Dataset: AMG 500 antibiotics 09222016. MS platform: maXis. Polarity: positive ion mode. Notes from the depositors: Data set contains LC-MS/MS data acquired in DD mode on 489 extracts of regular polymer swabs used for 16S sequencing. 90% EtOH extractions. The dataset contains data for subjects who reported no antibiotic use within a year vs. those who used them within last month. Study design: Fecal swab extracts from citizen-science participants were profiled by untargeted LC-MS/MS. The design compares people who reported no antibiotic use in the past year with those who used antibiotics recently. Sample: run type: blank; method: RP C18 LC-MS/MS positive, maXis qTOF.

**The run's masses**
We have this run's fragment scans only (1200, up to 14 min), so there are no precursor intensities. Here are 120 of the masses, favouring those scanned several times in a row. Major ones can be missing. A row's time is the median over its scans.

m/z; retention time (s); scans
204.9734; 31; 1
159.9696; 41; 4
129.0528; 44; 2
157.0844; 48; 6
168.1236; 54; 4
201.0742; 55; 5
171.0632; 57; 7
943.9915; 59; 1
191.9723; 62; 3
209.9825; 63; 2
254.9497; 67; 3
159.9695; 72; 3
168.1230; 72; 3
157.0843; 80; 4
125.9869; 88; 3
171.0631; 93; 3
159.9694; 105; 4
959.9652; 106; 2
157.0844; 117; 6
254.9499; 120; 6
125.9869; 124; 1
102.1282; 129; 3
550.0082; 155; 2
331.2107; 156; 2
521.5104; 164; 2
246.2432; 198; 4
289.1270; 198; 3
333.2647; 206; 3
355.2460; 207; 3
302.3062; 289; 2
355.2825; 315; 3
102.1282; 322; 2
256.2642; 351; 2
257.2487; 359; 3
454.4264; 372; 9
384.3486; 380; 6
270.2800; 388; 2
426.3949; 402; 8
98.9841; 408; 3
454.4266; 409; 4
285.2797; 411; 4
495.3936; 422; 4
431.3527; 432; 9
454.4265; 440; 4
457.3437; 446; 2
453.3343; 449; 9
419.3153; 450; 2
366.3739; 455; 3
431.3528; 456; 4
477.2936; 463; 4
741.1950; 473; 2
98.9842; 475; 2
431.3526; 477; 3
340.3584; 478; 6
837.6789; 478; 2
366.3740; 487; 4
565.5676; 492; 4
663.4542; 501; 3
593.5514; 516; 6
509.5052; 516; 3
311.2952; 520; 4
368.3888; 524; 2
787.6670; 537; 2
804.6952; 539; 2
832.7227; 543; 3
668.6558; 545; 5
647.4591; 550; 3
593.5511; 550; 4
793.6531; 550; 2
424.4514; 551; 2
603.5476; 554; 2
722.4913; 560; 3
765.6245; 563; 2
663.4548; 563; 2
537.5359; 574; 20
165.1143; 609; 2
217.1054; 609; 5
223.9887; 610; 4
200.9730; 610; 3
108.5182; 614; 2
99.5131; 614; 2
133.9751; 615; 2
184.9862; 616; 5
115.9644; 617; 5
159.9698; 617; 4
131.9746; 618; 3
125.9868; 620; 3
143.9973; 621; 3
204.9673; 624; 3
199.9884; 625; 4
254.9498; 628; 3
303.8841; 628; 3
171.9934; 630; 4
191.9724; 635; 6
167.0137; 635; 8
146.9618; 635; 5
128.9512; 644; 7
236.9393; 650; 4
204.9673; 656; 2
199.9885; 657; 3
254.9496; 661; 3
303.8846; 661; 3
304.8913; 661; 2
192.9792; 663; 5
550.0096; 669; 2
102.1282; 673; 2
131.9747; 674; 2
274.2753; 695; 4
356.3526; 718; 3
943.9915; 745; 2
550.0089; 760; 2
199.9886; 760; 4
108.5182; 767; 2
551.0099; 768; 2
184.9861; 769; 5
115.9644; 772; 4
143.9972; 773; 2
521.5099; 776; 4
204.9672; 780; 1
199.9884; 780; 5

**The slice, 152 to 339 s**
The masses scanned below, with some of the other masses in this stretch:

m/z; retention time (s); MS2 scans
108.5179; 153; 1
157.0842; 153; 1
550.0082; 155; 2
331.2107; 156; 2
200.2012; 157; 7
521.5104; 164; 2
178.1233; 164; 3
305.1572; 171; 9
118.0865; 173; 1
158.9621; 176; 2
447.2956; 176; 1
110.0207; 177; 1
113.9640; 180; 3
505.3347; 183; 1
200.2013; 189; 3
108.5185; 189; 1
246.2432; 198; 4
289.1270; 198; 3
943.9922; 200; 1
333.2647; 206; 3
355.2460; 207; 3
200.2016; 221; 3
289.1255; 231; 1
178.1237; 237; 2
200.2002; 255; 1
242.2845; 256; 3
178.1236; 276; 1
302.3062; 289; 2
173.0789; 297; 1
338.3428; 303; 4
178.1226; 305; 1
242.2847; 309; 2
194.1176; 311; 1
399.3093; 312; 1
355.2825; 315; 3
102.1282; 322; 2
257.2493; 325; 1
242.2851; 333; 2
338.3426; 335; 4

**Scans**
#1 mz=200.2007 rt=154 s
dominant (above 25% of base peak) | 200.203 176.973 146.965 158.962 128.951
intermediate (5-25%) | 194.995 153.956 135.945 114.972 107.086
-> Unassigned.

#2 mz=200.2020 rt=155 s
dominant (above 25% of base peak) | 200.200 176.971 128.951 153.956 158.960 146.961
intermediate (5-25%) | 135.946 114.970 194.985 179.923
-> Tentative composition C12H26NO+. This spectrum alone may not be enough to confirm it. Much of the strong signal is not assigned to this ion.

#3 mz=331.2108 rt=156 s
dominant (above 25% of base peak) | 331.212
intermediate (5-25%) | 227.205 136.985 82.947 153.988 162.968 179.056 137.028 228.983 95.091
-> Unassigned.

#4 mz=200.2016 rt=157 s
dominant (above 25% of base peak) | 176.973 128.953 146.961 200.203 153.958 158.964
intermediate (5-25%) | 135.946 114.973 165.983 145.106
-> Tentative composition C12H26NO+. This spectrum alone may not be enough to confirm it. Much of the strong signal is not assigned to this ion.

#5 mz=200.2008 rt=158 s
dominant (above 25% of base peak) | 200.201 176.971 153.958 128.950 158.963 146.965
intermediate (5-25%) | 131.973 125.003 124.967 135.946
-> Tentative composition C12H26NO+. Another ion of the same compound would help confirm this. Much of the strong signal is not assigned to this ion.

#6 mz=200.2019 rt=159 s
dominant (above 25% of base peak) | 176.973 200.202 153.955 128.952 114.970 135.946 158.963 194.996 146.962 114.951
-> Tentative composition C12H26NO+. This spectrum alone may not be enough to confirm it. Much of the strong signal is not assigned to this ion.

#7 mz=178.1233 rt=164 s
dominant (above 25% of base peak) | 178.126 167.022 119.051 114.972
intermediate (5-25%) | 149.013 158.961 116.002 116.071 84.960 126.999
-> Neutral losses: C3H9N to 119.051.

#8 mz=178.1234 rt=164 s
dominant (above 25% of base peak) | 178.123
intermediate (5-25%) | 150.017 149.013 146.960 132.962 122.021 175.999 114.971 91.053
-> Tentative composition C11H16NO+. A better scan would help confirm this.

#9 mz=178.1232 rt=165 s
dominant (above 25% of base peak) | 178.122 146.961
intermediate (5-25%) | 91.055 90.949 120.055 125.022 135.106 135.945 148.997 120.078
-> Tentative composition C11H16NO+. A better scan would help confirm this. Much of the strong signal is not assigned to this ion.

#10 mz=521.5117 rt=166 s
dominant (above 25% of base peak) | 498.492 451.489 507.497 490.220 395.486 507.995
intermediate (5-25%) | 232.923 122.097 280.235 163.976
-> Not annotated.

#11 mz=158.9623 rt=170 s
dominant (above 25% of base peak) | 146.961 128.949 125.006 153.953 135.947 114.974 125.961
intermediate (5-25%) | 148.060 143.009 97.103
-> Likely salt cluster ion.

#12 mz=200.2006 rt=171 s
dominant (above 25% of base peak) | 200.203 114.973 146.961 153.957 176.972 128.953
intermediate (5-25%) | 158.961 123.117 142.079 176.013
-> Not annotated.

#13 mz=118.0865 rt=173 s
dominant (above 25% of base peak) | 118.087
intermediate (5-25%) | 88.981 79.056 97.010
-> Ion formula C5H12NO2+; adduct and structure open.

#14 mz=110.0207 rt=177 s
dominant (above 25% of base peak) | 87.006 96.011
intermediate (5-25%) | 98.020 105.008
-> Likely inorganic or metal-containing ion.

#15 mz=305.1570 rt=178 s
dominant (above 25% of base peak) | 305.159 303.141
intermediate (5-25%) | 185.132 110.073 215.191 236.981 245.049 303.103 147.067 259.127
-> No annotation.

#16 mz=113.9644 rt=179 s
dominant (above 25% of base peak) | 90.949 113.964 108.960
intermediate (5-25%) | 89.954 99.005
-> Likely inorganic or metal-containing ion.

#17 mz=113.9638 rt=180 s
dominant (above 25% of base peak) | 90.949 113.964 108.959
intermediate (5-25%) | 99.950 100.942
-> Reads as iron adduct ion (FeC2H4NO+).

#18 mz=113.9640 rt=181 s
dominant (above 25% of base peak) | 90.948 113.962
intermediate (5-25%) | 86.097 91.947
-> Reads as iron adduct ion (FeC2H4NO+). A better scan would help confirm this.

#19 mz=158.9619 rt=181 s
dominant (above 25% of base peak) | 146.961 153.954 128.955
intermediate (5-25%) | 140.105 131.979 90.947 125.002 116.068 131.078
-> Likely salt cluster ion. A better scan would help confirm this.

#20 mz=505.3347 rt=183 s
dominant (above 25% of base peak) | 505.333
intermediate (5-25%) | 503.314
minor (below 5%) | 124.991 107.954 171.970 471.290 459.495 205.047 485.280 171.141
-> Tentative composition C24H50NaO9+. Another ion of the same compound would help confirm this.

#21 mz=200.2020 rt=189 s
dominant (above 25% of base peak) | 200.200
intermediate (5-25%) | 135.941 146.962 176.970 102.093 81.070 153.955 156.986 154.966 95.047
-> Tentative composition C12H26NO+. May be an in-source fragment.

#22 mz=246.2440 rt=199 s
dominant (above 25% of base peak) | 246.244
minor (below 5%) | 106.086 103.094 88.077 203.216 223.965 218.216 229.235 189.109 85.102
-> Tentative composition C14H32NO2+.

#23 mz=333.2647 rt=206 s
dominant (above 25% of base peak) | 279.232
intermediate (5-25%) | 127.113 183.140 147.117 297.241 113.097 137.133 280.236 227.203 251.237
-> C18H37O5+; most likely C18H36O5 as [M+H]+. No structure assigned. A better scan would help confirm this.
Candidates for C18H36O5 [M+H]+, with the chance of each:
  9,10,12-trihydroxyoctadecanoic acid, CCCCCCC(O)CC(O)C(O)CCCCCCCC(=O)O: 0.16
  9,10,13-trihydroxystearic acid, CCCCCC(O)CCC(O)C(O)CCCCCCCC(=O)O: 0.08
  Isophloionolic acid, O=C(O)CCCCCCCC(O)C(O)CCCCCCCCO: 0.04
  10,13,16-trihydroxyoctadecanoic acid, CCC(O)CCC(O)CCC(O)CCCCCCCCC(=O)O: 0.04
  9,10,14-trihydroxyoctadecanoic acid, CCCCC(O)CCCC(O)C(O)CCCCCCCC(=O)O: 0.03
  none of these: 0.65
Annotated peaks:
  297.241: C18H33O3+
  279.232: C18H31O2+
  251.237: C17H31O+
  147.117: C11H15+
  137.133: C10H17+

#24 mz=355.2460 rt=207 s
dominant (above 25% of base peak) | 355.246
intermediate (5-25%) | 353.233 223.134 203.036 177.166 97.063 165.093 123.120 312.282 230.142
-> Elutes with scan 23, and together they fit one molecule, C18H36O5, as [M+H]+ there and [M+Na]+ here. The ion is then C18H36NaO5+.

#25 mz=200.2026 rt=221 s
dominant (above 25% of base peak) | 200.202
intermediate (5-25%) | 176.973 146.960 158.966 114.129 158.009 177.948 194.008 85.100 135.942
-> No annotation.

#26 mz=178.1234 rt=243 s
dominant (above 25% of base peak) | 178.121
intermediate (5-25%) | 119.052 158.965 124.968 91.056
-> Tentative composition C11H16NO+.

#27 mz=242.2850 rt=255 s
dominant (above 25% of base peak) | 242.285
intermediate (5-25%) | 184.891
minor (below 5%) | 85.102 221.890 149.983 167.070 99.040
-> Tentative composition C16H36N+.

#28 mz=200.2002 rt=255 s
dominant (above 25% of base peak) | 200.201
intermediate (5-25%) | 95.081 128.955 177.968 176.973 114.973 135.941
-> Tentative composition C12H26NO+.

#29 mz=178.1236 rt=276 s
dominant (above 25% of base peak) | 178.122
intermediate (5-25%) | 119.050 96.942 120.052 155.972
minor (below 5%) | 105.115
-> Tentative composition C11H16NO+. A better scan would help confirm this.

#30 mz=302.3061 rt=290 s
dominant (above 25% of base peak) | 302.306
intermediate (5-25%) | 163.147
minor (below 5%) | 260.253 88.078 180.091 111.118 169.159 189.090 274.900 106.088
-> Tentative composition C18H40NO2+.

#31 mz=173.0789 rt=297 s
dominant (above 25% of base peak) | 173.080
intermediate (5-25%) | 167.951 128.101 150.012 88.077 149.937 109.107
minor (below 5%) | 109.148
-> Tentative composition C6H14NaO4+. Another ion of the same compound would help confirm this.

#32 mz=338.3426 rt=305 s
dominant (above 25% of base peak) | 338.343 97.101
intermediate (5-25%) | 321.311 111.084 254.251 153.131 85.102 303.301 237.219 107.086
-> C22H44NO+; most likely C22H43NO as [M+H]+. No structure assigned.

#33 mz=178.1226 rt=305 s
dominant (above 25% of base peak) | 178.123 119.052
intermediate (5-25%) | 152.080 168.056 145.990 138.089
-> Tentative composition C11H16NO+.

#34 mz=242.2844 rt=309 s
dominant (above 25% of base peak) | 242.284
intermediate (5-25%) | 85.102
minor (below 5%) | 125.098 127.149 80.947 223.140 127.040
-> Ion formula C16H36N+; adduct and structure open. A better scan would help confirm this.

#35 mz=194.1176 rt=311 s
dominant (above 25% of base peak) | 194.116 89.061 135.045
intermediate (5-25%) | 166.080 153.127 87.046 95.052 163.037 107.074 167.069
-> Tentative composition C11H16NO2+. A better scan would help confirm this.

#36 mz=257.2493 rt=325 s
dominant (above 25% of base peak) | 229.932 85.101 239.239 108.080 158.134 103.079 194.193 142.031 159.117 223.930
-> Neutral losses: H2O to 239.239.

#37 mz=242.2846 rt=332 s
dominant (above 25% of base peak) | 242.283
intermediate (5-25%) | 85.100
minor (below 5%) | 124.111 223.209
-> Ion formula C16H36N+; adduct and structure open. Class: Organonitrogen compounds.
Annotated peaks:
  242.283: precursor
  85.100: C6H13+

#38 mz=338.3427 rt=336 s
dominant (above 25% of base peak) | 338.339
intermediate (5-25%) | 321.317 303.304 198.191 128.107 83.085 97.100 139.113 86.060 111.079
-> Probably FA 22:1 amide, C22H43NO, as [M+H]+.

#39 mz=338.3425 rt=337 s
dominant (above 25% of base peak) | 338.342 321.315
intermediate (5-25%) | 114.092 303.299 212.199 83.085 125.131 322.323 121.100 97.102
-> A weak lead: FA 22:1 amide, C22H43NO, [M+H]+.
Annotated peaks:
  338.342: precursor
  321.315: C22H41O+
  125.131: C9H17+
  121.100: C9H13+
  114.092: C6H12NO+
  97.102: C7H13+
  83.085: C6H11+

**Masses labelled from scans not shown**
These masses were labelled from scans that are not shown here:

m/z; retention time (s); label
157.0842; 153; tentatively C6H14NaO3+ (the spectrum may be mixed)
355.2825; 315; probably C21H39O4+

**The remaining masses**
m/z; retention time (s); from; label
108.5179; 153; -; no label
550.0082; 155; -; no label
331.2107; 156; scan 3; no label
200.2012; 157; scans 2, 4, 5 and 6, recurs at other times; tentatively C12H26NO+ (the spectrum may be mixed) (perhaps background, or a peak's tail)
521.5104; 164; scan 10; no label
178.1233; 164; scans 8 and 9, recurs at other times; tentatively C11H16NO+ (perhaps background, or a peak's tail)
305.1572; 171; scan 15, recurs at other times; no label (perhaps background, or a peak's tail)
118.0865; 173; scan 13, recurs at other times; probably C5H12NO2+ (perhaps background, or a peak's tail)
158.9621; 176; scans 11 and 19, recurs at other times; probably a salt cluster ion (perhaps background, or a peak's tail)
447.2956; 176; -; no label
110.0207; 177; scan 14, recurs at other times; probably an inorganic or metal-containing ion (perhaps background, or a peak's tail)
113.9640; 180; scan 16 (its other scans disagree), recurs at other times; probably an inorganic or metal-containing ion (perhaps background, or a peak's tail)
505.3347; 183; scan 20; tentatively C24H50NaO9+
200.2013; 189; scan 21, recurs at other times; tentatively C12H26NO+ (perhaps background, or a peak's tail)
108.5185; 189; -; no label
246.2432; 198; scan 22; tentatively C14H32NO2+
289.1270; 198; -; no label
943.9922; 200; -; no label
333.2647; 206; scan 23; probably C18H36O5 [M+H]+
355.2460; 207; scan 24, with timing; probably [M+Na]+ of the molecule that gives 333.2647 (C18H36O5)
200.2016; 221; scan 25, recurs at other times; no label (perhaps background, or a peak's tail)
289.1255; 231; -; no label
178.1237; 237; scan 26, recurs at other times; tentatively C11H16NO+ (perhaps background, or a peak's tail)
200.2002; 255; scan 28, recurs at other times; tentatively C12H26NO+ (perhaps background, or a peak's tail)
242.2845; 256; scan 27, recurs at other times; tentatively C16H36N+ (perhaps background, or a peak's tail)
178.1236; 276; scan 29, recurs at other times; tentatively C11H16NO+ (perhaps background, or a peak's tail)
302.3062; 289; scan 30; tentatively C18H40NO2+
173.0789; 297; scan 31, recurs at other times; tentatively C6H14NaO4+ (perhaps background, or a peak's tail)
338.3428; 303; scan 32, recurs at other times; probably C22H43NO [M+H]+ (perhaps background, or a peak's tail)
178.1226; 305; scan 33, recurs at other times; tentatively C11H16NO+ (perhaps background, or a peak's tail)
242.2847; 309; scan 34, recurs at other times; probably C16H36N+ (perhaps background, or a peak's tail)
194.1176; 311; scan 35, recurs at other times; tentatively C11H16NO2+ (perhaps background, or a peak's tail)
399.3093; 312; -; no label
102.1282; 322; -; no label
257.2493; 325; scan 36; no label
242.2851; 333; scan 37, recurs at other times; C16H36N+ (perhaps background, or a peak's tail)
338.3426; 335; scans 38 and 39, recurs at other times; likely FA 22:1 amide, C22H43NO [M+H]+, usually a lab contaminant (perhaps background, or a peak's tail)

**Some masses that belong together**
- At 206 s, 2 masses probably come from one molecule, C18H36O5: 333.2647 [M+H]+ and 355.2460 [M+Na]+.